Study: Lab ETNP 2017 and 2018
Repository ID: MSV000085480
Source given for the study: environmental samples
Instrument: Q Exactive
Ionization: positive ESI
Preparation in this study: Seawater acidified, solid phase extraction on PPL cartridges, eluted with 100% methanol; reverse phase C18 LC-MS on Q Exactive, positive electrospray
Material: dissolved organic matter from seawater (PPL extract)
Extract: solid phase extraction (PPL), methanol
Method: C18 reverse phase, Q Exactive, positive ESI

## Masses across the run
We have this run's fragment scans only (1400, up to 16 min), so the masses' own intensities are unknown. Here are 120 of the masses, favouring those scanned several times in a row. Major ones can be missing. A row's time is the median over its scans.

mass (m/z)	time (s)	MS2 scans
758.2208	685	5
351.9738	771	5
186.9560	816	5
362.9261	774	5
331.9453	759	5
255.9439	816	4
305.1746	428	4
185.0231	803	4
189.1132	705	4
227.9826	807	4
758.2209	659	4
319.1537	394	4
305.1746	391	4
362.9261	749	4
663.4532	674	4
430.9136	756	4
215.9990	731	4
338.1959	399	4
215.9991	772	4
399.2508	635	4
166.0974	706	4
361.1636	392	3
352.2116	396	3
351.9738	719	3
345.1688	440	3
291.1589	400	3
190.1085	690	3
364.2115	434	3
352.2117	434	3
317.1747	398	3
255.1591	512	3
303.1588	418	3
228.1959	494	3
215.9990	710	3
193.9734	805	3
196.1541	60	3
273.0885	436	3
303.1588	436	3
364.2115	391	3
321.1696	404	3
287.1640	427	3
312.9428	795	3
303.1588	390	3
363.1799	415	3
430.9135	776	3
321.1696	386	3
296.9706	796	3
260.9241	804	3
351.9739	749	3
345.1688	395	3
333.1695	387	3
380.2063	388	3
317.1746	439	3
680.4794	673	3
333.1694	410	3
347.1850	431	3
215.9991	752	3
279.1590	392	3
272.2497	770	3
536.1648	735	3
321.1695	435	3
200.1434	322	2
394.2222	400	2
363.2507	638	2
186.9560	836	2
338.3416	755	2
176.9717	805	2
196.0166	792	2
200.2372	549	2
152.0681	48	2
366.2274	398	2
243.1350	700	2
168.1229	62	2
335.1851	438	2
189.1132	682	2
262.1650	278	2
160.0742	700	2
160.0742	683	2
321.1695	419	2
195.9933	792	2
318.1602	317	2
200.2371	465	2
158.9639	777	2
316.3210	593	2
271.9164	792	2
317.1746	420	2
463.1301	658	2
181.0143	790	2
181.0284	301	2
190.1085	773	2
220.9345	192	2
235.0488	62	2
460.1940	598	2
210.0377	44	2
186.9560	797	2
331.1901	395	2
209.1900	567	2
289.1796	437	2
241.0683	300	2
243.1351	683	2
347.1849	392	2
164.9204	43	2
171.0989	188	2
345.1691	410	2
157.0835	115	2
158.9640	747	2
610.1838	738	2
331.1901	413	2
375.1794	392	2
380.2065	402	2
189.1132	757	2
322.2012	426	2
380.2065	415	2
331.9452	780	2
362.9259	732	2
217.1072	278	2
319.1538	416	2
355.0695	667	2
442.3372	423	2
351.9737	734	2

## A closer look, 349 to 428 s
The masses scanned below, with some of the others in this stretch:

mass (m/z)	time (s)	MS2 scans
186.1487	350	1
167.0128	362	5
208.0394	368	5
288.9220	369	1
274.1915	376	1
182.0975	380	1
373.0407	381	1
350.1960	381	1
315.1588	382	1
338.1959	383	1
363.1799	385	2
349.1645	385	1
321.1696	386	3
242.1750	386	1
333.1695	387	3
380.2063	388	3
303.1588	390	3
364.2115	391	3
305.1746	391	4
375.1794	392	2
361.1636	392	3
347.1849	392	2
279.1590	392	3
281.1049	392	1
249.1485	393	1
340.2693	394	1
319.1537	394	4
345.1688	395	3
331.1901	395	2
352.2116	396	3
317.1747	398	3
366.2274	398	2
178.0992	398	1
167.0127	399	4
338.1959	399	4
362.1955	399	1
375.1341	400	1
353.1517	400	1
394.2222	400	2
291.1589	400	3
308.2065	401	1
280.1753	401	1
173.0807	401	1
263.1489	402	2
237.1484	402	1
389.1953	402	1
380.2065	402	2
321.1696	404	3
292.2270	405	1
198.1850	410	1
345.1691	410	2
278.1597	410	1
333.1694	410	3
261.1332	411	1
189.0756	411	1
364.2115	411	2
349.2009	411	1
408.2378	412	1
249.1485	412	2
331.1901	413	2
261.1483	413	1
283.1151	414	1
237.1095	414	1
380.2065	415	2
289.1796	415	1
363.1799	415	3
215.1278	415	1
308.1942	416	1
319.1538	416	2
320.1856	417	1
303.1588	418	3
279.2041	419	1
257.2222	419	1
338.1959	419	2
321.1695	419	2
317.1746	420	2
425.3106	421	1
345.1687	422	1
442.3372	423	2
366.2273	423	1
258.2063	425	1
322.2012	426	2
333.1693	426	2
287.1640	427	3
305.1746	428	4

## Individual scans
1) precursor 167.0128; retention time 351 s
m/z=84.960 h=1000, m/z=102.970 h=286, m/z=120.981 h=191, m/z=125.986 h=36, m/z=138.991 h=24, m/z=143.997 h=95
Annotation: Likely inorganic or metal-containing ion.

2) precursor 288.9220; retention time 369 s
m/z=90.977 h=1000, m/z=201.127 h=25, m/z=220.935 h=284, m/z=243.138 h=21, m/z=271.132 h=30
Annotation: Likely inorganic or metal-containing ion. A better scan would help confirm this.

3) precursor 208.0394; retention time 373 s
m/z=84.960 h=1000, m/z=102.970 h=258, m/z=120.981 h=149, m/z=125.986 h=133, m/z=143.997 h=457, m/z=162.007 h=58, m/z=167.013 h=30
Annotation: Likely calcium adduct ion: CaC7H10N3O2+.

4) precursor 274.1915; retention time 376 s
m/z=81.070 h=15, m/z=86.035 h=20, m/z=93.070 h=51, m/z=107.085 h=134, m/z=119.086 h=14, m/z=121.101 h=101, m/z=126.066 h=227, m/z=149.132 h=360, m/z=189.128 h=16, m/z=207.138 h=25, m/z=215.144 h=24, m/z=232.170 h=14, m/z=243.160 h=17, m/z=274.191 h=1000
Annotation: Ion C16H24N3O+, likely [M+H]+ of C16H23N3O; structure open.
Peak assignments:
- 274.191 C16H24N3O+ precursor
- 215.144 C15H19O+
- 189.128 C13H17O+
- 149.132 C11H17+
- 126.066 C5H8N3O+
- 121.101 C9H13+
- 107.085 C8H11+
- 93.070 C7H9+
- 81.070 C6H9+

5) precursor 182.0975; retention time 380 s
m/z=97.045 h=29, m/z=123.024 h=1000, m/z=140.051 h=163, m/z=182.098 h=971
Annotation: Ion C10H13FNO+, likely [M+H]+ of C10H12FNO; structure open.
Peak assignments:
- 182.098 C10H13FNO+ precursor
- 140.051 C7H7FNO+
- 123.024 C7H4FO+

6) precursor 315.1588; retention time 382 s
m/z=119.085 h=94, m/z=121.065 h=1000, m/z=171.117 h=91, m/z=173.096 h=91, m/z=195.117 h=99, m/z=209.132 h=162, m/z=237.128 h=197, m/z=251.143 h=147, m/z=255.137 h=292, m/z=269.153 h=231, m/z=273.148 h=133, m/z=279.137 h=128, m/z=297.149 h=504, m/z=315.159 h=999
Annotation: Composition C19H23O4+; not identified further.
Peak assignments:
- 315.159 C19H23O4+ precursor
- 297.149 C19H21O3+
- 279.137 C19H19O2+
- 273.148 C17H21O3+
- 269.153 C18H21O2+
- 255.137 C17H19O2+
- 251.143 C18H19O+
- 237.128 C17H17O+
- 209.132 C16H17+
- 195.117 C15H15+
- 173.096 C12H13O+
- 171.117 C13H15+
- 121.065 C8H9O+
- 119.085 C9H11+

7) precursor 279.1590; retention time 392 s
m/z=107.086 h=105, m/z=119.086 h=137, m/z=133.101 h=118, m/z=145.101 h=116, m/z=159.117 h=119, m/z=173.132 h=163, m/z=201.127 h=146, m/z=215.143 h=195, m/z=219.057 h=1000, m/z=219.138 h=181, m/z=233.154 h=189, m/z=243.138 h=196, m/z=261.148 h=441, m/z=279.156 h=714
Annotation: Ion C16H23O4+, likely [M+H]+ of C16H22O4; structure open.
Peak assignments:
- 279.156 C16H23O4+ precursor
- 261.148 C16H21O3+
- 243.138 C16H19O2+
- 233.154 C15H21O2+
- 219.138 C14H19O2+
- 215.143 C15H19O+
- 201.127 C14H17O+
- 173.132 C13H17+
- 159.117 C12H15+
- 145.101 C11H13+
- 133.101 C10H13+
- 119.086 C9H11+
- 107.086 C8H11+

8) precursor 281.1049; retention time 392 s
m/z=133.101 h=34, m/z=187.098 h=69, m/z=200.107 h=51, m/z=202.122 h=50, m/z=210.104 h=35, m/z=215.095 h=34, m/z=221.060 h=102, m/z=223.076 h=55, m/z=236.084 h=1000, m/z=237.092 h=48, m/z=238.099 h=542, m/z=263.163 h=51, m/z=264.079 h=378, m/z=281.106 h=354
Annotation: Best ion formula, uncertain: C14H18ClN2O2+.
Peak assignments:
- 281.106 C14H18ClN2O2+ precursor
- 264.079 C14H15ClNO2+
- 238.099 C13H17ClNO+
- 236.084 C13H15ClNO+
- 221.060 C12H12ClNO+•
- 202.122 C13H16NO+
- 200.107 C13H14NO+

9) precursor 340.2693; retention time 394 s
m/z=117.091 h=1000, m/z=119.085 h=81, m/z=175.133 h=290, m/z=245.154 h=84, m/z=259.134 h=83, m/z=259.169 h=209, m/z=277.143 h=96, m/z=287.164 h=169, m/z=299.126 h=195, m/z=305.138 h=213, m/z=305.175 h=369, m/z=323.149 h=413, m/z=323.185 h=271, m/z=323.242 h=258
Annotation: Composition C16H38NO6+; not identified further. A better scan would help confirm this.

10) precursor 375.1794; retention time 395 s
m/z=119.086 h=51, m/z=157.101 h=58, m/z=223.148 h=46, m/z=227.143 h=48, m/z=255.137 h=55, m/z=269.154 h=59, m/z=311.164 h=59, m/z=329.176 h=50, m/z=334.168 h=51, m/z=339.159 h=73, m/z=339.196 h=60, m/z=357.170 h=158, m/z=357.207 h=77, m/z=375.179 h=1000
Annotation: Best ion formula, uncertain: C21H27O6+.
Peak assignments:
- 375.179 C21H27O6+ precursor
- 357.170 C21H25O5+
- 339.159 C21H23O4+
- 329.176 C20H25O4+
- 311.164 C20H23O3+
- 269.154 C18H21O2+
- 255.137 C17H19O2+
- 227.143 C16H19O+
- 223.148 C17H19+
- 157.101 C12H13+
- 119.086 C9H11+

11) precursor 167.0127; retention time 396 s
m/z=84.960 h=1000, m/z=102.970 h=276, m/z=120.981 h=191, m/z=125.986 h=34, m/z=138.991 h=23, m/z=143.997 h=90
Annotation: Likely inorganic or metal-containing ion.

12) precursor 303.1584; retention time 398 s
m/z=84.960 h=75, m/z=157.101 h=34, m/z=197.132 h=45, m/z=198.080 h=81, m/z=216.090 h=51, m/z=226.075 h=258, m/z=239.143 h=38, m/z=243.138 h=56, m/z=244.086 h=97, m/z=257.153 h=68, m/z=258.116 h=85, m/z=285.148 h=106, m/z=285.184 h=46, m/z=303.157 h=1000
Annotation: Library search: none. No confident formula. Precursor loses H2O to 285.148, CH2O2 to 257.153, C3H9N to 244.086, C2H4O2 to 243.138. Low-mass fragments fit 157.101 C12H13+.

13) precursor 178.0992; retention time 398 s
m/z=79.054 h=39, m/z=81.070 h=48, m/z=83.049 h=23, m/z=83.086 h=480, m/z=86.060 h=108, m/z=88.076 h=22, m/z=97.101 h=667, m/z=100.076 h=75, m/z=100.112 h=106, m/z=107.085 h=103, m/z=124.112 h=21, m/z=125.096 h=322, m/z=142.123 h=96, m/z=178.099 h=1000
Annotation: [M+H]+ of C8H16ClNO; best candidate, uncertain: 8-chlorooctanamide, NC(=O)CCCCCCCCl. Class: Fatty Acyls.
Peak assignments:
- 178.099 C8H17ClNO+ precursor
- 142.123 C8H16NO+
- 100.112 C6H14N+
- 100.076 C5H10NO+
- 97.101 C7H13+
- 86.060 C4H8NO+
- 83.086 C6H11+
- 81.070 C6H9+
- 79.054 C6H7+
Structure candidates for C8H16ClNO [M+H]+, most likely first:
- 8-chlorooctanamide, NC(=O)CCCCCCCCl (0.64)
- other (0.36)

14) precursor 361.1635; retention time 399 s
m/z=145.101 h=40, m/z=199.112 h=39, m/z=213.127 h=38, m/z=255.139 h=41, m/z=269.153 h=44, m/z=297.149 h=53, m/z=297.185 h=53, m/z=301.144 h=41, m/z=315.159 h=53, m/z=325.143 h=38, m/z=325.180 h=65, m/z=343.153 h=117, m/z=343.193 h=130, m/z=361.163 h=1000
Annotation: Ion C20H25O6+, likely [M+H]+ of C20H24O6; structure open.
Peak assignments:
- 361.163 C20H25O6+ precursor
- 343.153 C20H23O5+
- 325.143 C20H21O4+
- 315.159 C19H23O4+
- 301.144 C18H21O4+
- 297.149 C19H21O3+
- 269.153 C18H21O2+
- 255.139 C17H19O2+
- 213.127 C15H17O+
- 199.112 C14H15O+
- 145.101 C11H13+

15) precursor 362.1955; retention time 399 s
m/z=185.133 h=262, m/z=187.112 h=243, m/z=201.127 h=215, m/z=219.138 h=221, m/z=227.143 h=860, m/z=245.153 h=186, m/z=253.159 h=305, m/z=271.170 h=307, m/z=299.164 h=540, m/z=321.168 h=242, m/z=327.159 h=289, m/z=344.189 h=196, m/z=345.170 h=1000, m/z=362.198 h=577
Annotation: Composition C20H28NO5+; not identified further.
Peak assignments:
- 362.198 C20H28NO5+ precursor
- 345.170 C20H25O5+
- 327.159 C20H23O4+
- 321.168 C18H25O5+
- 299.164 C19H23O3+
- 271.170 C18H23O2+
- 253.159 C18H21O+
- 245.153 C16H21O2+
- 227.143 C16H19O+
- 219.138 C14H19O2+
- 201.127 C14H17O+
- 187.112 C13H15O+
- 185.133 C14H17+

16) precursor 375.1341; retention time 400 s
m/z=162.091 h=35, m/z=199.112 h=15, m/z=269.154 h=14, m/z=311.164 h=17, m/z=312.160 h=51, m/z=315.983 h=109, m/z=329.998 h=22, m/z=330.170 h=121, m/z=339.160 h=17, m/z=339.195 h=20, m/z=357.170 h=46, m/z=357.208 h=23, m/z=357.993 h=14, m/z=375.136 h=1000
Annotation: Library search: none. No confident formula.

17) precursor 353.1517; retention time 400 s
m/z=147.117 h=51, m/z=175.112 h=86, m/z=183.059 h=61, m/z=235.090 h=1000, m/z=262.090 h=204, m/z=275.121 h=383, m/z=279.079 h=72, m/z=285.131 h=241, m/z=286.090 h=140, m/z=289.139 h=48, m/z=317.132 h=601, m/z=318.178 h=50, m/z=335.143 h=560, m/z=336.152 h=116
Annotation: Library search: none. Candidate ion formulas, none certain: C17H25N2O4S+ 0.35. Precursor loses C3H9NO2 to 262.090. Low-mass fragments fit 147.117 C11H15+.

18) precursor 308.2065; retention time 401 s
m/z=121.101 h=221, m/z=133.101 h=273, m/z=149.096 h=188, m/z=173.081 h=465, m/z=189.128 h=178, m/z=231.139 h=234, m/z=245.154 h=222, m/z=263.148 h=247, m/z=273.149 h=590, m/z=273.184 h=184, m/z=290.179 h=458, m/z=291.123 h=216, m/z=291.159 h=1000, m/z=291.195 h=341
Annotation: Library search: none. No confident formula. Precursor loses C2H7N to 263.148.

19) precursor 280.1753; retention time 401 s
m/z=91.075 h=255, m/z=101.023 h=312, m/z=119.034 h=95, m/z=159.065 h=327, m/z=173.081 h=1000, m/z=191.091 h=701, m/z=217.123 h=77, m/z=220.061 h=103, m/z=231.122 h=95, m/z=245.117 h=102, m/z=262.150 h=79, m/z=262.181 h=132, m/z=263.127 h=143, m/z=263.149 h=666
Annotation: Ion C12H26NO6+, likely [M+NH4]+ of C12H22O6; structure open.
Peak assignments:
- 263.149 C12H23O6+
- 231.122 C11H19O5+
- 191.091 C8H15O5+
- 119.034 C4H7O4+
- 101.023 C4H5O3+
- 91.075 C4H11O2+
Structure candidates for C12H22O6 [M+NH4]+, most likely first:
- bis(2-methoxypropyl) butanedioate, COC(C)COC(=O)CCC(=O)OCC(C)OC (0.15)
- bis(3-methoxypropyl) butanedioate, COCCCOC(=O)CCC(=O)OCCCOC (in silico) (0.13)
- bis(2-methoxypropyl) 2-methylpropanedioate, COC(C)COC(=O)C(C)C(=O)OCC(C)OC (0.03)
- bis(1-methoxypropan-2-yl) butanedioate, COCC(C)OC(=O)CCC(=O)OC(C)COC (in silico) (0.03)
- other (0.66)

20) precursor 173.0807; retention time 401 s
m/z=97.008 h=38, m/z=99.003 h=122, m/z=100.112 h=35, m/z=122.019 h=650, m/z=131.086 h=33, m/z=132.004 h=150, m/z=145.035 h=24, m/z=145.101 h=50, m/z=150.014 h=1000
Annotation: Best ion formula, uncertain: C8H13O4+. This ion alone may not settle the call. Some main peaks are unassigned, so the spectrum may be mixed.

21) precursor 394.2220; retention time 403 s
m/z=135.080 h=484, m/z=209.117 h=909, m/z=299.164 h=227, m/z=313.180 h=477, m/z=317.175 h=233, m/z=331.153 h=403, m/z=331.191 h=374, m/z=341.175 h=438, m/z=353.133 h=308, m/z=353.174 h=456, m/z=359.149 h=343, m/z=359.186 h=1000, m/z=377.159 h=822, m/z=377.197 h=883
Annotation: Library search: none. Candidate ion formulas, none certain: C21H32NO6+ 0.83. Top candidate: [M+NH4]+ of C21H28O6. If C21H32NO6+: assigned ions: 377.197 C21H29O6+, 359.186 C21H27O5+, 341.175 C21H25O4+, 331.191 C20H27O4+, 331.153 C19H23O5+, 317.175 C19H25O4+, 313.180 C20H25O3+, 299.164 C19H23O3+, 209.117 C12H17O3+, 135.080 C9H11O+. Precursor loses NH3 to 377.197, H2O + NH3 to 359.186.

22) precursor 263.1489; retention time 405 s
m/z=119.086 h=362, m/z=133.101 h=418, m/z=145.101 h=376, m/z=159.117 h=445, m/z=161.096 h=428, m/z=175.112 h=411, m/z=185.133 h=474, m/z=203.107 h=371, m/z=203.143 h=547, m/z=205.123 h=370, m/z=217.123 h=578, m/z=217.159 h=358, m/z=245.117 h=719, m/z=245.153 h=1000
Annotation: Appears at about the same time as scan 19, and together they fit one molecule, C12H22O6, as [M+NH4]+ there and [M+H]+ here. The ion is then C12H23O6+.

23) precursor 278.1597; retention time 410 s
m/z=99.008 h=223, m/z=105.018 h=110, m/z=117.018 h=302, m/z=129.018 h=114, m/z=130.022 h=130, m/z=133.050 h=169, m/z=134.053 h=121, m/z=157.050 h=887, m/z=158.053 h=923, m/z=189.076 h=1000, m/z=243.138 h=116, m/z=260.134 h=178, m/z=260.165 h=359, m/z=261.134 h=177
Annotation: Composition C12H24NO6+; not identified further. A better scan would help confirm this.

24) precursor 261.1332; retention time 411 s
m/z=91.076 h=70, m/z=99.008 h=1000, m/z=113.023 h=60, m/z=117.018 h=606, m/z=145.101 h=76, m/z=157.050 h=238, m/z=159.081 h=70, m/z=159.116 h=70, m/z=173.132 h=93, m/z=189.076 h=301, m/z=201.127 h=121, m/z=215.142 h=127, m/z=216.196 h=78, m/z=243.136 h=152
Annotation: Ion C12H21O6+, likely [M+H]+ of C12H20O6; structure open.
Peak assignments:
- 189.076 C8H13O5+
- 159.081 C11H11O+
- 157.050 C7H9O4+
- 145.101 C11H13+
- 117.018 C4H5O4+
- 113.023 C5H5O3+
- 99.008 C4H3O3+
- 91.076 C4H11O2+

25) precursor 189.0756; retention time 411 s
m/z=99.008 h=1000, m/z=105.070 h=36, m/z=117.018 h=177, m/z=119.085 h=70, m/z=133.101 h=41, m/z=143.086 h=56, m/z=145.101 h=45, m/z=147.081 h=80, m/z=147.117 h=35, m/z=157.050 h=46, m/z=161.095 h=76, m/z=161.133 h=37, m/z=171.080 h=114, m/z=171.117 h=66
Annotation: Ion C8H13O5+, likely [M+H]+ of C8H12O5; structure open.
Peak assignments:
- 157.050 C7H9O4+
- 117.018 C4H5O4+
- 99.008 C4H3O3+

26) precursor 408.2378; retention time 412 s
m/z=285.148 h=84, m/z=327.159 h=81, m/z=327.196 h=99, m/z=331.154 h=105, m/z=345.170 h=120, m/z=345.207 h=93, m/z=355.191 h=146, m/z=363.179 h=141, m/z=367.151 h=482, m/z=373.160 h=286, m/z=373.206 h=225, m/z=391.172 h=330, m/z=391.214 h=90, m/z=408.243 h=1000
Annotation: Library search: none. No confident formula.

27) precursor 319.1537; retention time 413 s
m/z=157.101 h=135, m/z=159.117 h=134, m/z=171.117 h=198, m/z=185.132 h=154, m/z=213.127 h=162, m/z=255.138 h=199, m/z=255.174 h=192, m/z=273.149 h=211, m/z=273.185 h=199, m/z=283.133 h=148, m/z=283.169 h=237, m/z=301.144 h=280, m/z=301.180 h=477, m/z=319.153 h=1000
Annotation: Composition C18H23O5+; not identified further.
Peak assignments:
- 319.153 C18H23O5+ precursor
- 301.144 C18H21O4+
- 283.133 C18H19O3+
- 273.149 C17H21O3+
- 255.138 C17H19O2+
- 213.127 C15H17O+
- 185.132 C14H17+
- 171.117 C13H15+
- 159.117 C12H15+
- 157.101 C12H13+

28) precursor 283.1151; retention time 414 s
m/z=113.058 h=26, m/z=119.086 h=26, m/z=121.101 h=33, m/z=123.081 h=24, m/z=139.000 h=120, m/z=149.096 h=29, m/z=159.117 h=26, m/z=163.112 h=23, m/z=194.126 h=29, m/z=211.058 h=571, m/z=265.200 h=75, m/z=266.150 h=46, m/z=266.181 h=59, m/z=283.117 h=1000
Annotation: Elutes with scan 24, and together they fit one molecule, C12H20O6, as [M+H]+ there and [M+Na]+ here. The ion is then C12H20NaO6+.
Peak assignments:
- 283.117 C12H20NaO6+ precursor
- 211.058 C8H12NaO5+
- 163.112 C11H15O+
- 149.096 C10H13O+
- 139.000 C4H4NaO4+
- 123.081 C8H11O+
- 121.101 C9H13+
- 119.086 C9H11+
- 113.058 C4H10NaO2+

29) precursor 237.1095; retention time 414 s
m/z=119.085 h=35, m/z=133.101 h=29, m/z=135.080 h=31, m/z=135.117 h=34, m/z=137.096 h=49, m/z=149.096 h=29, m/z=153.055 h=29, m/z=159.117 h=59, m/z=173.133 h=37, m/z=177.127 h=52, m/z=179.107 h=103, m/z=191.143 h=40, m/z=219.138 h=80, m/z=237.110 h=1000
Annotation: Best ion formula, uncertain: C11H18NaO4+.
Peak assignments:
- 237.110 C11H18NaO4+ precursor
- 179.107 C11H15O2+
- 153.055 C8H9O3+
- 149.096 C10H13O+
- 137.096 C9H13O+
- 135.117 C10H15+
- 135.080 C9H11O+
- 133.101 C10H13+
- 119.085 C9H11+

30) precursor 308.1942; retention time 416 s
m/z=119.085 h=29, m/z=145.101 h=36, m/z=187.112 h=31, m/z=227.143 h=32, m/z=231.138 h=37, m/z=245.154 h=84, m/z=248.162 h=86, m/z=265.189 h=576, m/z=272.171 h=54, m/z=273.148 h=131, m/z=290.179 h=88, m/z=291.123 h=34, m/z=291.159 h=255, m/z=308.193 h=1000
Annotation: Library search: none. No confident formula. Precursor loses HNCO to 265.189.

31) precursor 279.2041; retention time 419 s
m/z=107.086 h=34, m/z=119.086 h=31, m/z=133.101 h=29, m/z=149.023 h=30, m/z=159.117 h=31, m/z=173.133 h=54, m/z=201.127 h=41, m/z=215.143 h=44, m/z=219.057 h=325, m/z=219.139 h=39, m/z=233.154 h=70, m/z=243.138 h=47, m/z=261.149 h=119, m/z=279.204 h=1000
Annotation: Composition C14H28N2NaO2+; not identified further. This ion alone may not settle the call.

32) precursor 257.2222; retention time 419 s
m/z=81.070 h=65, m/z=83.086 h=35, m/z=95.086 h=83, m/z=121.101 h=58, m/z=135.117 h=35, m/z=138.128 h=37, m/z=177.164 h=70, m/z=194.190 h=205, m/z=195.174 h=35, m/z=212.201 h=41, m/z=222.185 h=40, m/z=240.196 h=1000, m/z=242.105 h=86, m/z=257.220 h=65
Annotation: Ion C14H29N2O2+, likely [M+H]+ of C14H28N2O2; structure open.
Peak assignments:
- 257.220 C14H29N2O2+ precursor
- 240.196 C14H26NO2+
- 222.185 C14H24NO+
- 212.201 C13H26NO+
- 194.190 C13H24N+
- 177.164 C13H21+
- 121.101 C9H13+
- 95.086 C7H11+
- 81.070 C6H9+
Structure candidates, most likely first:
- tetradecanediamide, NC(=O)CCCCCCCCCCCCC(N)=O as [M+H]+ (0.44)
- 13-cyanotridecanoic acid, N#CCCCCCCCCCCCCC(=O)O as [M+NH4]+ (0.07)
- other (0.49)

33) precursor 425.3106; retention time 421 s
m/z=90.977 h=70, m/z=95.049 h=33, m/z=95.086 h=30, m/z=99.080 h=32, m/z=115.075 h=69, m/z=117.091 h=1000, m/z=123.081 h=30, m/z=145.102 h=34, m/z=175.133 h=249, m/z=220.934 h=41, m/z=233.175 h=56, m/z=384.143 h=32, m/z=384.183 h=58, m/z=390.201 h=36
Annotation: [M+H]+ of C21H44O8; best candidate, uncertain: PPG (7), CC(O)COC(C)COC(C)COC(C)COC(C)COC(C)COC(C)CO.
Peak assignments:
- 233.175 C12H25O4+
- 175.133 C9H19O3+
- 117.091 C6H13O2+
- 115.075 C6H11O2+
Structure candidates for C21H44O8 [M+H]+, most likely first:
- PPG (7), CC(O)COC(C)COC(C)COC(C)COC(C)COC(C)COC(C)CO (0.62)
- other (0.38)

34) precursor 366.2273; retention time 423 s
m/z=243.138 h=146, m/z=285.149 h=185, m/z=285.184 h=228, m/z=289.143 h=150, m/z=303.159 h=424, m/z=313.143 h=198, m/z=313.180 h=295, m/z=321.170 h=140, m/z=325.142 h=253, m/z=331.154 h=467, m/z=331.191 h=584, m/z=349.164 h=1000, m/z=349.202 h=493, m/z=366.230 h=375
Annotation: Ion C20H32NO5+, likely [M+NH4]+ of C20H28O5; structure open.
Peak assignments:
- 366.230 C20H32NO5+ precursor
- 349.202 C20H29O5+
- 331.191 C20H27O4+
- 321.170 C18H25O5+
- 313.180 C20H25O3+
- 303.159 C18H23O4+
- 289.143 C17H21O4+
- 285.184 C19H25O2+
- 285.149 C18H21O3+

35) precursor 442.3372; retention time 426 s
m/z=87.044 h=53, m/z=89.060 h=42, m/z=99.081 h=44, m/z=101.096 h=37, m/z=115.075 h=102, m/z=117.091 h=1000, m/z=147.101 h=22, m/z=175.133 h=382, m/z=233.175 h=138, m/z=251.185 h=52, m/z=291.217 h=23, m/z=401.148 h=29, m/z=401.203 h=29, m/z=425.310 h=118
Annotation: Appears at about the same time as scan 33, and the two masses fit one molecule, C21H44O8, as [M+H]+ there and [M+NH4]+ here. [M+NH4]+ of C21H44O8, probably PPG (7), CC(O)COC(C)COC(C)COC(C)COC(C)COC(C)COC(C)CO.
Peak assignments:
- 425.310 C21H45O8+
- 251.185 C12H27O5+
- 233.175 C12H25O4+
- 175.133 C9H19O3+
- 117.091 C6H13O2+
- 115.075 C6H11O2+
- 99.081 C6H11O+
- 89.060 C4H9O2+ (piece *COC(C)CO)
- 87.044 C4H7O2+
Structure candidates for C21H44O8 [M+NH4]+, most likely first:
- PPG (7), CC(O)COC(C)COC(C)COC(C)COC(C)COC(C)COC(C)CO (0.76)
- CC(O)COCC(C)OCC(C)OCC(C)OCC(C)OCC(C)OCC(C)O (0.04)
- other (0.20)

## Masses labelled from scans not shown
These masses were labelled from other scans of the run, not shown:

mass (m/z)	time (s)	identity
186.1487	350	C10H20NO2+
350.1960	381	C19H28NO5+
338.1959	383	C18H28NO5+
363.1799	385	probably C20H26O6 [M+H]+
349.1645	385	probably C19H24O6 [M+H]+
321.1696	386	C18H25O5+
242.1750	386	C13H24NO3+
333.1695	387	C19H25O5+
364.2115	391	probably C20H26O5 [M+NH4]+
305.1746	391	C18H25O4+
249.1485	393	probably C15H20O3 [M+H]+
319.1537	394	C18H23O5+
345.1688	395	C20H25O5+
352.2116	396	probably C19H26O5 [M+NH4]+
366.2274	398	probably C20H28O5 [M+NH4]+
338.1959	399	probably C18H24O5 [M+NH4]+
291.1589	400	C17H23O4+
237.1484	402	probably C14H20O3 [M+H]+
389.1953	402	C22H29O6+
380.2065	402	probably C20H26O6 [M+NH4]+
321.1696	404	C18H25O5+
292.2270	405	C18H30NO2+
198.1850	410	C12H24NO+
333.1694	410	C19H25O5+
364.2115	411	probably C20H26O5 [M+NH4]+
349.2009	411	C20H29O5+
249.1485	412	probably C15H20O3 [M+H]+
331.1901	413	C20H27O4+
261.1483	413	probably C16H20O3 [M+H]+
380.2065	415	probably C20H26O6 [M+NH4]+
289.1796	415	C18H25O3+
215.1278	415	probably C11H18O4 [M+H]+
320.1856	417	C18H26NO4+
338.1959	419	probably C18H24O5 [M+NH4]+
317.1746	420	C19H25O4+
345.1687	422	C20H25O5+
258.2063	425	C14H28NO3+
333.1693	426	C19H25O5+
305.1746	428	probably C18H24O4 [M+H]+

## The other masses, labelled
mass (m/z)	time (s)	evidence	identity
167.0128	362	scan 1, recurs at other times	probably an inorganic or metal-containing ion (perhaps background, or a peak's tail)
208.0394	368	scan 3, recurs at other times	probably a calcium adduct ion (perhaps background, or a peak's tail)
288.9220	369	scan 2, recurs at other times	probably an inorganic or metal-containing ion (perhaps background, or a peak's tail)
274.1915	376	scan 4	probably C16H23N3O [M+H]+
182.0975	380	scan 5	probably C10H12FNO [M+H]+
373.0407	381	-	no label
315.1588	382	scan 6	C19H23O4+
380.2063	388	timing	probably [M+NH4]+ of the molecule that gives 363.1799 (C20H26O6)
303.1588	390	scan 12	no label
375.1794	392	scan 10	tentatively C21H27O6+
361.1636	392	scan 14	probably C20H24O6 [M+H]+
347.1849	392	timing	probably [M+H]+ of the molecule that gives 364.2115 (C20H26O5)
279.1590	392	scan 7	probably C16H22O4 [M+H]+
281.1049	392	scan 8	tentatively C14H18ClN2O2+
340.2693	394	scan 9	probably C16H38NO6+
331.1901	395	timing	probably [M+H-H2O]+ of the molecule that gives 366.2274 (C20H28O5)
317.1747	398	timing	probably [M+H-H2O]+ of the molecule that gives 352.2116 (C19H26O5)
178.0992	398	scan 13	tentatively 8-chlorooctanamide, C8H16ClNO [M+H]+
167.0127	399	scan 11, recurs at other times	probably an inorganic or metal-containing ion (perhaps background, or a peak's tail)
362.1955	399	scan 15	C20H28NO5+
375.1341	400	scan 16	no label
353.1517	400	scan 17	no label
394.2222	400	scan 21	no label
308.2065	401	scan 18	no label
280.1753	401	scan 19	probably C12H22O6 [M+NH4]+
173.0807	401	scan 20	tentatively C8H13O4+ (the spectrum may be mixed)
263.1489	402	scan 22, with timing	probably [M+H]+ of the molecule that gives 280.1753 (C12H22O6)
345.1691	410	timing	probably [M+H-H2O]+ of the molecule that gives 380.2065 (C20H26O6)
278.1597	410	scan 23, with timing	probably [M+NH4]+ of the molecule that gives 261.1332 (C12H20O6)
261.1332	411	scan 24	probably C12H20O6 [M+H]+
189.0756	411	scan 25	probably C8H12O5 [M+H]+
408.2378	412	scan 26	no label
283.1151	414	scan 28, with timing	probably [M+Na]+ of the molecule that gives 261.1332 (C12H20O6)
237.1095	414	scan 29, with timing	probably [M+Na]+ of the molecule that gives 215.1278 (C11H18O4)
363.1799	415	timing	probably [M+H]+ of the molecule that gives 380.2065 (C20H26O6)
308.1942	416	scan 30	no label
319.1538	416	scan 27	C18H23O5+
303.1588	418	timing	probably [M+H-H2O]+ of the molecule that gives 338.1959 (C18H24O5)
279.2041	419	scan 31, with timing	probably [M+Na]+ of the molecule that gives 257.2222 (C14H28N2O2)
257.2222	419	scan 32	probably C14H28N2O2 [M+H]+
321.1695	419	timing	probably [M+H]+ of the molecule that gives 338.1959 (C18H24O5)
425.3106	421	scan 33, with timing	probably [M+H]+ of the molecule that gives 442.3372 (likely PPG (7)), usually a lab contaminant
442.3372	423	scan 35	likely PPG (7), C21H44O8 [M+NH4]+, usually a lab contaminant
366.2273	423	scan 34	probably C20H28O5 [M+NH4]+
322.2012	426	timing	probably [M+NH4]+ of the molecule that gives 305.1746 (C18H24O4)
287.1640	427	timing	probably [M+H-H2O]+ of the molecule that gives 305.1746 (C18H24O4)

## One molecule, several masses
- At 385 s, 2 masses probably come from one molecule, C20H26O6: 363.1799 [M+H]+ and 380.2063 [M+NH4]+.
- At 391 s, 2 masses probably come from one molecule, C20H26O5: 364.2115 [M+NH4]+ and 347.1849 [M+H]+.
- At 396 s, 2 masses probably come from one molecule, C19H26O5: 352.2116 [M+NH4]+ and 317.1747 [M+H-H2O]+.
- At 398 s, 2 masses probably come from one molecule, C20H28O5: 366.2274 [M+NH4]+ and 331.1901 [M+H-H2O]+.
- At 401 s, 2 masses probably come from one molecule, C12H22O6: 280.1753 [M+NH4]+ and 263.1489 [M+H]+.
- At 411 s, 3 masses probably come from one molecule, C12H20O6: 261.1332 [M+H]+, 283.1151 [M+Na]+ and 278.1597 [M+NH4]+.
- At 415 s, 3 masses probably come from one molecule, C20H26O6: 380.2065 [M+NH4]+, 363.1799 [M+H]+ and 345.1691 [M+H-H2O]+.
- At 415 s, 2 masses probably come from one molecule, C11H18O4: 215.1278 [M+H]+ and 237.1095 [M+Na]+.
- At 419 s, 2 masses probably come from one molecule, C14H28N2O2: 257.2222 [M+H]+ and 279.2041 [M+Na]+.
- At 419 s, 3 masses probably come from one molecule, C18H24O5: 338.1959 [M+NH4]+, 321.1695 [M+H]+ and 303.1588 [M+H-H2O]+.
- At 423 s, 2 masses probably come from one molecule, likely PPG (7) (C21H44O8), usually a lab contaminant: 442.3372 [M+NH4]+ and 425.3106 [M+H]+.
- At 428 s, 3 masses probably come from one molecule, C18H24O4: 305.1746 [M+H]+, 322.2012 [M+NH4]+ and 287.1640 [M+H-H2O]+.